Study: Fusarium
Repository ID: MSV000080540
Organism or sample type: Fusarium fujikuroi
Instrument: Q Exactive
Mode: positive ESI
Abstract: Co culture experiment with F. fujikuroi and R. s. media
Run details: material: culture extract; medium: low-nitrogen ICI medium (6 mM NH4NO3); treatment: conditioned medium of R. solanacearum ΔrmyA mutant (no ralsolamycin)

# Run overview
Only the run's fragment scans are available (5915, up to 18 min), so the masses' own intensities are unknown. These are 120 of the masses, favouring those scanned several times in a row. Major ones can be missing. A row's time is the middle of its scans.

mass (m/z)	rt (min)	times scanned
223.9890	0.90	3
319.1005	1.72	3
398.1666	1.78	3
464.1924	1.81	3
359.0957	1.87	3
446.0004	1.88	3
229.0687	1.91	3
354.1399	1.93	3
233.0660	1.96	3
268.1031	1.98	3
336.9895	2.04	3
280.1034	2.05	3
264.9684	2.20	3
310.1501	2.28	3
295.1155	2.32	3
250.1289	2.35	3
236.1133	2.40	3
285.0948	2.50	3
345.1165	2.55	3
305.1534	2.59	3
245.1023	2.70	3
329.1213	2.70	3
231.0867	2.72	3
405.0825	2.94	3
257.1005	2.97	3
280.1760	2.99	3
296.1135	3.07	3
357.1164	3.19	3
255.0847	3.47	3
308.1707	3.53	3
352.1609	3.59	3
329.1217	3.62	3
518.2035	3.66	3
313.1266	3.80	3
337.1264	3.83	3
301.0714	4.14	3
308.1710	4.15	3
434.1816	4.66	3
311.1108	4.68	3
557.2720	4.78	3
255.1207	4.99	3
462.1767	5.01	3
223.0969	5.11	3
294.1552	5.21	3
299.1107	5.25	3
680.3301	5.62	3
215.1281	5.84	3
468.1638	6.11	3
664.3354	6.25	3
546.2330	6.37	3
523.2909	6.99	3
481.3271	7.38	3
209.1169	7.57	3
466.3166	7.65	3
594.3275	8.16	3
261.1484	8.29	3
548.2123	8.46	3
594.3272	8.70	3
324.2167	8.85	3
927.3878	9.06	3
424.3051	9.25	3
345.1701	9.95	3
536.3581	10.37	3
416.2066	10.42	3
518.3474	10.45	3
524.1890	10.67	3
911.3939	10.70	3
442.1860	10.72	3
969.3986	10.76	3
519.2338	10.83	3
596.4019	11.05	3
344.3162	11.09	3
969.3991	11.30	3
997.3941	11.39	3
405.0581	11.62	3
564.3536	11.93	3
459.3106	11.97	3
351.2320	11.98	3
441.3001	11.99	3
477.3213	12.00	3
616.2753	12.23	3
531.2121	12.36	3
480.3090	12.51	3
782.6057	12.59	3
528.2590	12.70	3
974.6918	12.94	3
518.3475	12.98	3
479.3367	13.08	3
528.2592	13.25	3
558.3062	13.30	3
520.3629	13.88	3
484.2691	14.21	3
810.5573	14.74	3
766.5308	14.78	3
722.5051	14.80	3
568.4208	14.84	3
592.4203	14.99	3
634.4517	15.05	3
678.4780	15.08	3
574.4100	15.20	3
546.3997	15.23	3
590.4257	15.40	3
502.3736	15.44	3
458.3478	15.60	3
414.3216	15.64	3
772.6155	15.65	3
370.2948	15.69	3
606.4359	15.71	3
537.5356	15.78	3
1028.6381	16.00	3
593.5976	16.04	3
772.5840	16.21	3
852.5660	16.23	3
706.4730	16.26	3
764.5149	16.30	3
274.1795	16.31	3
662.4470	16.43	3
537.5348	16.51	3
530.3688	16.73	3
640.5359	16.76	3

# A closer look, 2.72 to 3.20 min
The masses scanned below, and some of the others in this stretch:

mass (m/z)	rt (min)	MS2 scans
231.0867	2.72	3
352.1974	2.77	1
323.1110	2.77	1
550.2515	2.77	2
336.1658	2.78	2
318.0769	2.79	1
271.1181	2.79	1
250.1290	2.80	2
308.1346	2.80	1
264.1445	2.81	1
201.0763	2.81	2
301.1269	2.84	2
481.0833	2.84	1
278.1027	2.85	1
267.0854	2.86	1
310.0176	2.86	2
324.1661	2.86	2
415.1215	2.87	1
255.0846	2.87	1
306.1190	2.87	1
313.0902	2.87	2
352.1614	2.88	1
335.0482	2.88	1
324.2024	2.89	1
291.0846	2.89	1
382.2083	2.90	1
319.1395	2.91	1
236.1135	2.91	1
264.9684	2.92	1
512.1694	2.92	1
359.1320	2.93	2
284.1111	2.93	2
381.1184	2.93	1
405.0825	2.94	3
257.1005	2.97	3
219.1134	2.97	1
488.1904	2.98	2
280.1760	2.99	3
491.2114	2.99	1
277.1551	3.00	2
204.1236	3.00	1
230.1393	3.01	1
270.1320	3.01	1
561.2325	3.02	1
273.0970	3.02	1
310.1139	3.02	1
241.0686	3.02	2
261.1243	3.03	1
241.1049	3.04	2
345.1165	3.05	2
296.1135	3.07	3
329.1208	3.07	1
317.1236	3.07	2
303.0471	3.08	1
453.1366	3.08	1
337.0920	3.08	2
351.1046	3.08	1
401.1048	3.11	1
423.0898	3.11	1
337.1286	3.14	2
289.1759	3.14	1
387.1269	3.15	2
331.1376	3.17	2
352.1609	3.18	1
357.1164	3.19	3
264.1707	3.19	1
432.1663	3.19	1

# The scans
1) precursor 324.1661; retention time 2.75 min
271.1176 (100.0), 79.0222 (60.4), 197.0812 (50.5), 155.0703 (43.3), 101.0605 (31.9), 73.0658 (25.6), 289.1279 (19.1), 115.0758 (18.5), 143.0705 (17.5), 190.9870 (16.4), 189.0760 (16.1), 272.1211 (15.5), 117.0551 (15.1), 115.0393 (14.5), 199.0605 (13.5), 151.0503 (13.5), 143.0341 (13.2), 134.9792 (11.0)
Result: Tentative composition C13H26NO8+. This scan alone may not settle the call.
Fragment ions:
73.0658 = C4H9O+
101.0605 = C5H9O2+
115.0393 = C5H7O3+
115.0758 = C6H11O2+
117.0551 = C5H9O3+
143.0341 = C6H7O4+
143.0705 = C7H11O3+
155.0703 = C8H11O3+
189.0760 = C8H13O5+
197.0812 = C10H13O4+
271.1176 = C13H19O6+

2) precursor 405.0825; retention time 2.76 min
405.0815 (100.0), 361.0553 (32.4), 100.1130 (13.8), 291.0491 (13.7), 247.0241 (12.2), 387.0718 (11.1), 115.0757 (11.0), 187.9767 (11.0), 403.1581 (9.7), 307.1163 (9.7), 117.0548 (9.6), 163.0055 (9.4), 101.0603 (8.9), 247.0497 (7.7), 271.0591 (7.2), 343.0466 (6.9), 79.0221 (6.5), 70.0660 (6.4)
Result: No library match. No confident formula. Low-mass fragments fit 117.0548 C5H9O3+, 115.0757 C6H11O2+, 101.0603 C5H9O2+, 100.1130 C6H14N+, 70.0660 C4H8N+. Often a marker: 70.0660 (proline immonium); isomers are possible.

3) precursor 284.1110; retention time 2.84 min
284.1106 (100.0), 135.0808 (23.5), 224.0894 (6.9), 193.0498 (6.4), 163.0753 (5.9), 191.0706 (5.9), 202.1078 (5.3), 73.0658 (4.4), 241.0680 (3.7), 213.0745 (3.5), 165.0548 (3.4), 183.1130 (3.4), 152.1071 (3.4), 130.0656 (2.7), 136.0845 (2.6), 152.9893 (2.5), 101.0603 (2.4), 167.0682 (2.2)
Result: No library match. Candidate ion formulas, none certain: C17H18NOS+, score 0.08. Mass differences fit C3H9NO2 to 193.0498. Low-mass fragments fit 130.0656 C9H8N+, 101.0603 C5H9O2+.

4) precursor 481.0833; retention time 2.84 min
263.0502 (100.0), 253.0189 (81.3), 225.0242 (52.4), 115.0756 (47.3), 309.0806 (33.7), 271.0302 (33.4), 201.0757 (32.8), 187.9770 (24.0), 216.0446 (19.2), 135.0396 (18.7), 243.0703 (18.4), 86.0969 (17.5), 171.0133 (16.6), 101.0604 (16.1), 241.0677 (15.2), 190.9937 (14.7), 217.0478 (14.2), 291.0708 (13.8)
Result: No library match. No confident formula. Low-mass fragments fit 115.0756 C6H11O2+, 101.0604 C5H9O2+, 86.0969 C5H12N+. Often a marker: 86.0969 (leucine or isoleucine immonium); isomers are possible.

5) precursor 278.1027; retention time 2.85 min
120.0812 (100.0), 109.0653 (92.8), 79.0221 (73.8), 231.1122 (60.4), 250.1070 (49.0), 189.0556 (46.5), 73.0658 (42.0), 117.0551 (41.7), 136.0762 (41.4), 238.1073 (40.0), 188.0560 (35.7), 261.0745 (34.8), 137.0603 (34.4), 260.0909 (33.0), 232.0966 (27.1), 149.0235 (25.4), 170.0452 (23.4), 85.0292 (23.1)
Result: Likely formula C14H15NO5 ([M+H]+, ion C14H16NO5+). This scan alone may not settle the call.
Fragment ions:
73.0658 = C4H9O+
85.0292 = C4H5O2+
109.0653 = C7H9O+
117.0551 = C5H9O3+
120.0812 = C8H10N+
136.0762 = C8H10NO+
137.0603 = C8H9O2+
149.0235 = C8H5O3+
170.0452 = C7H8NO4+
188.0560 = C7H10NO5+
189.0556 = C11H9O3+

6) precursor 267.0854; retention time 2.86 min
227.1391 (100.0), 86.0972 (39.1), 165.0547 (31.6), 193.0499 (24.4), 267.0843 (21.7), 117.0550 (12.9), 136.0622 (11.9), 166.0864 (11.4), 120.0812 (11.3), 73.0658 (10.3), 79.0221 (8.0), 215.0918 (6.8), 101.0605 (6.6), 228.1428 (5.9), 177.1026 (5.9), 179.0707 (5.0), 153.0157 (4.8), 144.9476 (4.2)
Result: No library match. No confident formula. Low-mass fragments fit 136.0622 C5H6N5+, 120.0812 C8H10N+, 117.0550 C5H9O3+, 101.0605 C5H9O2+, 86.0972 C5H12N+, 73.0658 C4H9O+. Often a marker: 86.0972 (leucine or isoleucine immonium); isomers are possible.

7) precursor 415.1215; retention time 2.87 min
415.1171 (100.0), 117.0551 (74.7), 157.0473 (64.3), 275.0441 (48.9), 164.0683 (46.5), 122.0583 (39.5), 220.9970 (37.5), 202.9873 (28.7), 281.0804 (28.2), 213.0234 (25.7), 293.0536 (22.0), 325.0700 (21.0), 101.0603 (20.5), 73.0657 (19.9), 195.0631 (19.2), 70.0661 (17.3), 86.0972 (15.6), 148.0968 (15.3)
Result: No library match. No confident formula. Low-mass fragments fit 148.0968 C6H14NO3+, 117.0551 C5H9O3+, 101.0603 C5H9O2+, 86.0972 C5H12N+, 73.0657 C4H9O+, 70.0661 C4H8N+. Often a marker: 86.0972 (leucine or isoleucine immonium), 70.0661 (proline immonium); isomers are possible.

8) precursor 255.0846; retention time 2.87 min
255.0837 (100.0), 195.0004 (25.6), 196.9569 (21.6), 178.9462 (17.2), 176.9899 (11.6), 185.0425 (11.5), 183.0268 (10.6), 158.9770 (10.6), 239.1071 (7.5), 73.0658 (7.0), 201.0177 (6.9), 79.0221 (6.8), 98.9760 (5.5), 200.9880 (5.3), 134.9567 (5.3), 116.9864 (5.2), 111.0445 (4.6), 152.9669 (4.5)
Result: Tentative composition C10H16NaO6+. Another ion of the same compound would help confirm this.

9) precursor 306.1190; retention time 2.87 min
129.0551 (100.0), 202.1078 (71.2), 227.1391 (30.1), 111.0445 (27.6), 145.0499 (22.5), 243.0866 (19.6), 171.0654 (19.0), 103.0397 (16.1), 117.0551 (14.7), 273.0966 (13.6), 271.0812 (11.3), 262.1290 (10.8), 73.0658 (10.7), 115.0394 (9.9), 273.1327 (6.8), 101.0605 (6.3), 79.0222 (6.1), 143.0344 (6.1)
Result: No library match. No confident formula. Mass differences fit C8H13NO5 to 103.0397. Low-mass fragments fit 143.0344 C6H7O4+, 129.0551 C6H9O3+, 117.0551 C5H9O3+, 115.0394 C5H7O3+, 111.0445 C6H7O2+, 103.0397 C4H7O3+, 101.0605 C5H9O2+.

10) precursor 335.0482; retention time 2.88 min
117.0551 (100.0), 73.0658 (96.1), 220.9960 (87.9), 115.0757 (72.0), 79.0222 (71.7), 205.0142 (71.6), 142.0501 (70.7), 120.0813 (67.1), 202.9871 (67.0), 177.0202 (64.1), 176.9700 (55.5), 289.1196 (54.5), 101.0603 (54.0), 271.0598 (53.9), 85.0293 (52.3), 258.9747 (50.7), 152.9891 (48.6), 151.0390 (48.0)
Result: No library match. No confident formula. Low-mass fragments fit 142.0501 C6H8NO3+, 120.0813 C8H10N+, 117.0551 C5H9O3+, 115.0757 C6H11O2+, 101.0603 C5H9O2+, 85.0293 C4H5O2+. Often a marker: 120.0813 (phenylalanine immonium); isomers are possible.

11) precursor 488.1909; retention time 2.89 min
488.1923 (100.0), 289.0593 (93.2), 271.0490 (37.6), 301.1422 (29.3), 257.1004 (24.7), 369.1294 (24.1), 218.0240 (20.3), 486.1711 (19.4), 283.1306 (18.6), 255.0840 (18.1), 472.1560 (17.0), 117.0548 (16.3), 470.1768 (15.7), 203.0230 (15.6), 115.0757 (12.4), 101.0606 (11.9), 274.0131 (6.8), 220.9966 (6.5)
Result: Tentative composition C23H31NNaO9+. This scan alone may not settle the call.
Fragment ions:
101.0606 = C5H9O2+
115.0757 = C6H11O2+
117.0548 = C5H9O3+
255.0840 = C10H16NaO6+
257.1004 = C10H18NaO6+
283.1306 = C16H20NaO3+
289.0593 = C14H11NO6+•
301.1422 = C16H22NaO4+
488.1923 = C23H31NNaO9+ precursor

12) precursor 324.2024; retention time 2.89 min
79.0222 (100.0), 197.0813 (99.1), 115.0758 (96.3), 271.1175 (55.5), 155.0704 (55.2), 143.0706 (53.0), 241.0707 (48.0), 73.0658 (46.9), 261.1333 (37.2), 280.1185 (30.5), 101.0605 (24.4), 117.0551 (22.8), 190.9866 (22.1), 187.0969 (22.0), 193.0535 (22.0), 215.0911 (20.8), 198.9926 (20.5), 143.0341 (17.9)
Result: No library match. No confident formula. Low-mass fragments fit 117.0551 C5H9O3+, 115.0758 C6H11O2+, 101.0605 C5H9O2+.

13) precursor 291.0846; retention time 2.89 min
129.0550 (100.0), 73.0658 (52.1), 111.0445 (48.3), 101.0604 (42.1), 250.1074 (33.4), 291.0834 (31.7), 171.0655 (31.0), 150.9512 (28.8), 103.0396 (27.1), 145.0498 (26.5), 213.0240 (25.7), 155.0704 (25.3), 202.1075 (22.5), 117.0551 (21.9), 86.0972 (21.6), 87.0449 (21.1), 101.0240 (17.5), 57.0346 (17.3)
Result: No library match. No confident formula. Low-mass fragments fit 129.0550 C6H9O3+, 117.0551 C5H9O3+, 111.0445 C6H7O2+, 103.0396 C4H7O3+, 101.0604 C5H9O2+, 101.0240 C4H5O3+, 87.0449 C4H7O2+, 86.0972 C5H12N+. Often a marker: 86.0972 (leucine or isoleucine immonium); isomers are possible.

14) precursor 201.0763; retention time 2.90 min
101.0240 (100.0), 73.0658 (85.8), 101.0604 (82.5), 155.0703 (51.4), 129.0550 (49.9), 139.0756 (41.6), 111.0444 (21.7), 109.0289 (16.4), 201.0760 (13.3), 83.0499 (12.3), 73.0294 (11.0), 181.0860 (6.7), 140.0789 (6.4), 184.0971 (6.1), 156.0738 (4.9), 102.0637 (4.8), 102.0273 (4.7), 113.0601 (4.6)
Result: Tentative composition C9H13O5+.
Fragment ions:
73.0294 = C3H5O2+
73.0658 = C4H9O+
83.0499 = C5H7O+
101.0240 = C4H5O3+
101.0604 = C5H9O2+
109.0289 = C6H5O2+
111.0444 = C6H7O2+
113.0601 = C6H9O2+
129.0550 = C6H9O3+
139.0756 = C8H11O2+
155.0703 = C8H11O3+
201.0760 = C9H13O5+ precursor

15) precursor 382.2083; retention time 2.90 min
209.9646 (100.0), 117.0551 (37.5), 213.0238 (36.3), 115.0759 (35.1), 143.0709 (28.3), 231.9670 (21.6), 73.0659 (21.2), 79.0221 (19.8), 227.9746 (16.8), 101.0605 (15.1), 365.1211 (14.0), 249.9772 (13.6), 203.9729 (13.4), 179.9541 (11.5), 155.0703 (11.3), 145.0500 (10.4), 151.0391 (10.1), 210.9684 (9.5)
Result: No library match. No confident formula. Low-mass fragments fit 143.0709 C7H11O3+, 117.0551 C5H9O3+, 115.0759 C6H11O2+, 101.0605 C5H9O2+.

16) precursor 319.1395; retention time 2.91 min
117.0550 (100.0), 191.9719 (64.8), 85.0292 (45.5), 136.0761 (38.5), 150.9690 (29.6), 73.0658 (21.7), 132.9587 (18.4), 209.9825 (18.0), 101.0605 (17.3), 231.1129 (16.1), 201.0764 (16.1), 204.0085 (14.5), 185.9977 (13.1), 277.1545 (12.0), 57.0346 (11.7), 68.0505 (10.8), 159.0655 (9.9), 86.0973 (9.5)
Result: Tentative composition C14H23O8+. This scan alone may not settle the call. Much of the strong signal is not assigned to this ion.

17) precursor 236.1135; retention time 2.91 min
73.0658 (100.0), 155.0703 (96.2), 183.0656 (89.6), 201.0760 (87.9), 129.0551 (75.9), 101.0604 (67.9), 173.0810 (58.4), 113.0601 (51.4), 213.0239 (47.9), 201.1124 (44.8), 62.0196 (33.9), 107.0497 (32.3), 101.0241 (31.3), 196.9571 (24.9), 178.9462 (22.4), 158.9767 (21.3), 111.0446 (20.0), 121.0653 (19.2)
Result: Tentative composition C9H18NO6+.
Fragment ions:
73.0658 = C4H9O+
101.0241 = C4H5O3+
101.0604 = C5H9O2+
107.0497 = C7H7O+
111.0446 = C6H7O2+
113.0601 = C6H9O2+
121.0653 = C8H9O+
129.0551 = C6H9O3+
155.0703 = C8H11O3+
173.0810 = C8H13O4+
183.0656 = C9H11O4+
201.0760 = C9H13O5+

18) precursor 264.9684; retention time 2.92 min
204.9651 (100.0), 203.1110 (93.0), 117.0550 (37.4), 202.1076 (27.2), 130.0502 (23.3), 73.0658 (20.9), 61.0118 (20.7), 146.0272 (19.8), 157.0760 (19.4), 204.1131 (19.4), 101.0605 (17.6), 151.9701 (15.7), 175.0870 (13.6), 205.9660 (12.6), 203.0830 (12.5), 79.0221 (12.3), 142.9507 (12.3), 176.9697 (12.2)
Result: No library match. No confident formula.

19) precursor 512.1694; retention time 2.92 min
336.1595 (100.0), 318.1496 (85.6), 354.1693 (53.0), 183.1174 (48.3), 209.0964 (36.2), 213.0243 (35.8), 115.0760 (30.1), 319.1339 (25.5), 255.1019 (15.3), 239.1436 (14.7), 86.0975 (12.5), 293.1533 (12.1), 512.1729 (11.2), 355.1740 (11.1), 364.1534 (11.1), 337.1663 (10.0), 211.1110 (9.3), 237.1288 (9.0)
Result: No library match. Candidate ion formulas, none certain: C22H30N3O9S+, score 0.14. Low-mass fragments fit 115.0760 C6H11O2+.

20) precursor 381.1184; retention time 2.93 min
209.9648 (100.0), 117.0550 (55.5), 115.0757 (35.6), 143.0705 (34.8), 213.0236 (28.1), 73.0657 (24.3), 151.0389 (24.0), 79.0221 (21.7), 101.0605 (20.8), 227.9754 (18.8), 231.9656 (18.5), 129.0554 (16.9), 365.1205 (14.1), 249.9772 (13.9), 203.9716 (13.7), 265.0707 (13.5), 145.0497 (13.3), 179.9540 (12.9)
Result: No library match. No confident formula. Low-mass fragments fit 129.0554 C6H9O3+, 117.0550 C5H9O3+, 115.0757 C6H11O2+, 101.0605 C5H9O2+, 73.0657 C4H9O+.

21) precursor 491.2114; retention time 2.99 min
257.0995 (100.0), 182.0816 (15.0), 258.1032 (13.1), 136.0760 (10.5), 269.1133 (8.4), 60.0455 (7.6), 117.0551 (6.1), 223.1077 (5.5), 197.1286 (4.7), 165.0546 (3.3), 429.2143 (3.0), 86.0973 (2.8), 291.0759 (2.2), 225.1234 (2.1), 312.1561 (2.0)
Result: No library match. No confident formula. Low-mass fragments fit 136.0760 C8H10NO+, 117.0551 C5H9O3+.

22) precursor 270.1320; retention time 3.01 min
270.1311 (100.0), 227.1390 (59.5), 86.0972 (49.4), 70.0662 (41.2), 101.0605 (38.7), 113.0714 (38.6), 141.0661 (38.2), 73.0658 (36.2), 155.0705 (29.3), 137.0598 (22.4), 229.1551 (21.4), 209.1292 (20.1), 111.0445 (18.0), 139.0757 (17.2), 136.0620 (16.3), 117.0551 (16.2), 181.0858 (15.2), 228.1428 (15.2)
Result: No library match. No confident formula. Low-mass fragments fit 117.0551 C5H9O3+, 113.0714 C5H9N2O+, 101.0605 C5H9O2+, 86.0972 C5H12N+. Often a marker: 86.0972 (leucine or isoleucine immonium); isomers are possible.

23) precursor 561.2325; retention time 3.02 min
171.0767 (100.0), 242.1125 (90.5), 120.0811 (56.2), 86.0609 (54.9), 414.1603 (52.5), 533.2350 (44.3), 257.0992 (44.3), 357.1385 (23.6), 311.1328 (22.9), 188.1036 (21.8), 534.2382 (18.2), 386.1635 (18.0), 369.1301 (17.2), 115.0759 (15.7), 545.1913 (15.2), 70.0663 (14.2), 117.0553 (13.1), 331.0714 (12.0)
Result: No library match. No confident formula. Low-mass fragments fit 171.0767 C7H11N2O3+, 120.0811 C8H10N+, 117.0553 C5H9O3+, 115.0759 C6H11O2+, 86.0609 C4H8NO+. Often a marker: 120.0811 (phenylalanine immonium); isomers are possible.

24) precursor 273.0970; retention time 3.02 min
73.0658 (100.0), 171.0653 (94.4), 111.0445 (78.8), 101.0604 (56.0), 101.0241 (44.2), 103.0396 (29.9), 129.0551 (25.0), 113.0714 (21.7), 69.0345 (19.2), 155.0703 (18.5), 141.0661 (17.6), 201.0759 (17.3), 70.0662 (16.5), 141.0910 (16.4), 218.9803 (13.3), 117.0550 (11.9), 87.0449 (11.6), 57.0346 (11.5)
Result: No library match. No confident formula. Mass differences fit C6H10O5 to 111.0445. Low-mass fragments fit 141.0661 C6H9N2O2+, 129.0551 C6H9O3+, 117.0550 C5H9O3+, 113.0714 C5H9N2O+, 111.0445 C6H7O2+, 103.0396 C4H7O3+, 101.0604 C5H9O2+, 101.0241 C4H5O3+, 87.0449 C4H7O2+.

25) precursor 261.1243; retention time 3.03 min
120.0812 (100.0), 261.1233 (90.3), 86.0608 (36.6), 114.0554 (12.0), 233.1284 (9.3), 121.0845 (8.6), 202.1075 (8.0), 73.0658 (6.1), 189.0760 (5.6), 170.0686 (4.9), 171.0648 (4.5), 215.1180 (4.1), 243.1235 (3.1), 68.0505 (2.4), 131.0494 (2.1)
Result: Composition C14H17N2O3+; not identified further. Class: Carboxylic acids and derivatives.
Fragment ions:
73.0658 = C4H9O+
86.0608 = C4H8NO+
114.0554 = C5H8NO2+
120.0812 = C8H10N+
215.1180 = C13H15N2O+
233.1284 = C13H17N2O2+
261.1233 = C14H17N2O3+ precursor

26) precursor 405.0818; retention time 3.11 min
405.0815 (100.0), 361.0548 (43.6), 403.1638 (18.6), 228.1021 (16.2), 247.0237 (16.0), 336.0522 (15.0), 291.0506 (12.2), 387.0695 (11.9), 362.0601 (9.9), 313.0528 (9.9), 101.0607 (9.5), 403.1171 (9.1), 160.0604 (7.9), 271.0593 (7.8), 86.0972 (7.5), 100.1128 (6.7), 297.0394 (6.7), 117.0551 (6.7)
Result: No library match. No confident formula. Low-mass fragments fit 117.0551 C5H9O3+, 101.0607 C5H9O2+, 100.1128 C6H14N+, 86.0972 C5H12N+. Often a marker: 86.0972 (leucine or isoleucine immonium); isomers are possible.

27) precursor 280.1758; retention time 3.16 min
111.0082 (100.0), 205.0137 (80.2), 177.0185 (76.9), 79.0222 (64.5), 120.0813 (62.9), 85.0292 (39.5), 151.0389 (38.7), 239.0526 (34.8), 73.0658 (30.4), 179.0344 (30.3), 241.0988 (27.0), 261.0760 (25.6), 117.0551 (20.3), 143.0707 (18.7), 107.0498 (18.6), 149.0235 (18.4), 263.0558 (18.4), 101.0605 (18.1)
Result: Tentative composition C12H26NO6+. This scan alone may not settle the call.

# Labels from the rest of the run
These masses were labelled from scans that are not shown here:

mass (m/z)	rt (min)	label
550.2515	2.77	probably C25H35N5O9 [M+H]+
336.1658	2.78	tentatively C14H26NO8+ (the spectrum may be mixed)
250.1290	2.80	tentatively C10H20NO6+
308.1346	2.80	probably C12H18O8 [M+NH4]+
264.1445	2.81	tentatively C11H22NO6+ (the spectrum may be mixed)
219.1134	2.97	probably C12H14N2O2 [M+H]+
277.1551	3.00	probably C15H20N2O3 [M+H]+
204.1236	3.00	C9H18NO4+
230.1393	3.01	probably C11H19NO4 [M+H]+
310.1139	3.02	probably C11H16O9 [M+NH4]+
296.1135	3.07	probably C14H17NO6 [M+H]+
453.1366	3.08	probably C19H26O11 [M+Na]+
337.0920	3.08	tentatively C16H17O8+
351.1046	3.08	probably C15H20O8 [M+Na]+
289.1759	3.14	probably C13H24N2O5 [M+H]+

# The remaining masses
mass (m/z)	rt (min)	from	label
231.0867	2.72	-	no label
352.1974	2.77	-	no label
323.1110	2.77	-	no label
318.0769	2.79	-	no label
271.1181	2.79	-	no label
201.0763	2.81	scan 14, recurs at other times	tentatively C9H13O5+ (perhaps background, or a peak's tail)
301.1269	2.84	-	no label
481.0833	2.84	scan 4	no label
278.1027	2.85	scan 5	probably C14H15NO5 [M+H]+
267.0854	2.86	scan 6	no label
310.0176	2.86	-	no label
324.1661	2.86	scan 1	tentatively C13H26NO8+
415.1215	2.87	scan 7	no label
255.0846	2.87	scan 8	tentatively C10H16NaO6+
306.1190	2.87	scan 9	no label
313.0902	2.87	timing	probably [M+Na]+ of the molecule that gives 308.1346 (C12H18O8)
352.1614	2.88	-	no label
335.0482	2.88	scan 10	no label
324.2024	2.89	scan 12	no label
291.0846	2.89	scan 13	no label
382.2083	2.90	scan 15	no label
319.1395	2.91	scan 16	tentatively C14H23O8+ (the spectrum may be mixed)
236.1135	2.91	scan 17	tentatively C9H18NO6+
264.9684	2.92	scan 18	no label
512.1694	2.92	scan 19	no label
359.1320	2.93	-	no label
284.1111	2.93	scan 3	no label
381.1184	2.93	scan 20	no label
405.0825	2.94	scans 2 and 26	no label
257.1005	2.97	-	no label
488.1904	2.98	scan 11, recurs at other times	tentatively C23H31NNaO9+ (perhaps background, or a peak's tail)
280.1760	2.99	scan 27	tentatively C12H26NO6+
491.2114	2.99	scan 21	no label
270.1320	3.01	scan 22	no label
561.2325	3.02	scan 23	no label
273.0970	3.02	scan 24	no label
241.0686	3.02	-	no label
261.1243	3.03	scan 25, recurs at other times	C14H17N2O3+ (perhaps background, or a peak's tail)
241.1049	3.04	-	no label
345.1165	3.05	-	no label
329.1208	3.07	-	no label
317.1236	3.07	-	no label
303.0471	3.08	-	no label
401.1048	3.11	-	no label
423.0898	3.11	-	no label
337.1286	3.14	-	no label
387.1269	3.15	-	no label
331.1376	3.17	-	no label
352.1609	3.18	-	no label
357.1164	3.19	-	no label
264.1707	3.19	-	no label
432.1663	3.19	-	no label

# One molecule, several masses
- At 2.80 min, 2 masses probably come from one molecule, C12H18O8: 308.1346 [M+NH4]+ and 313.0902 [M+Na]+.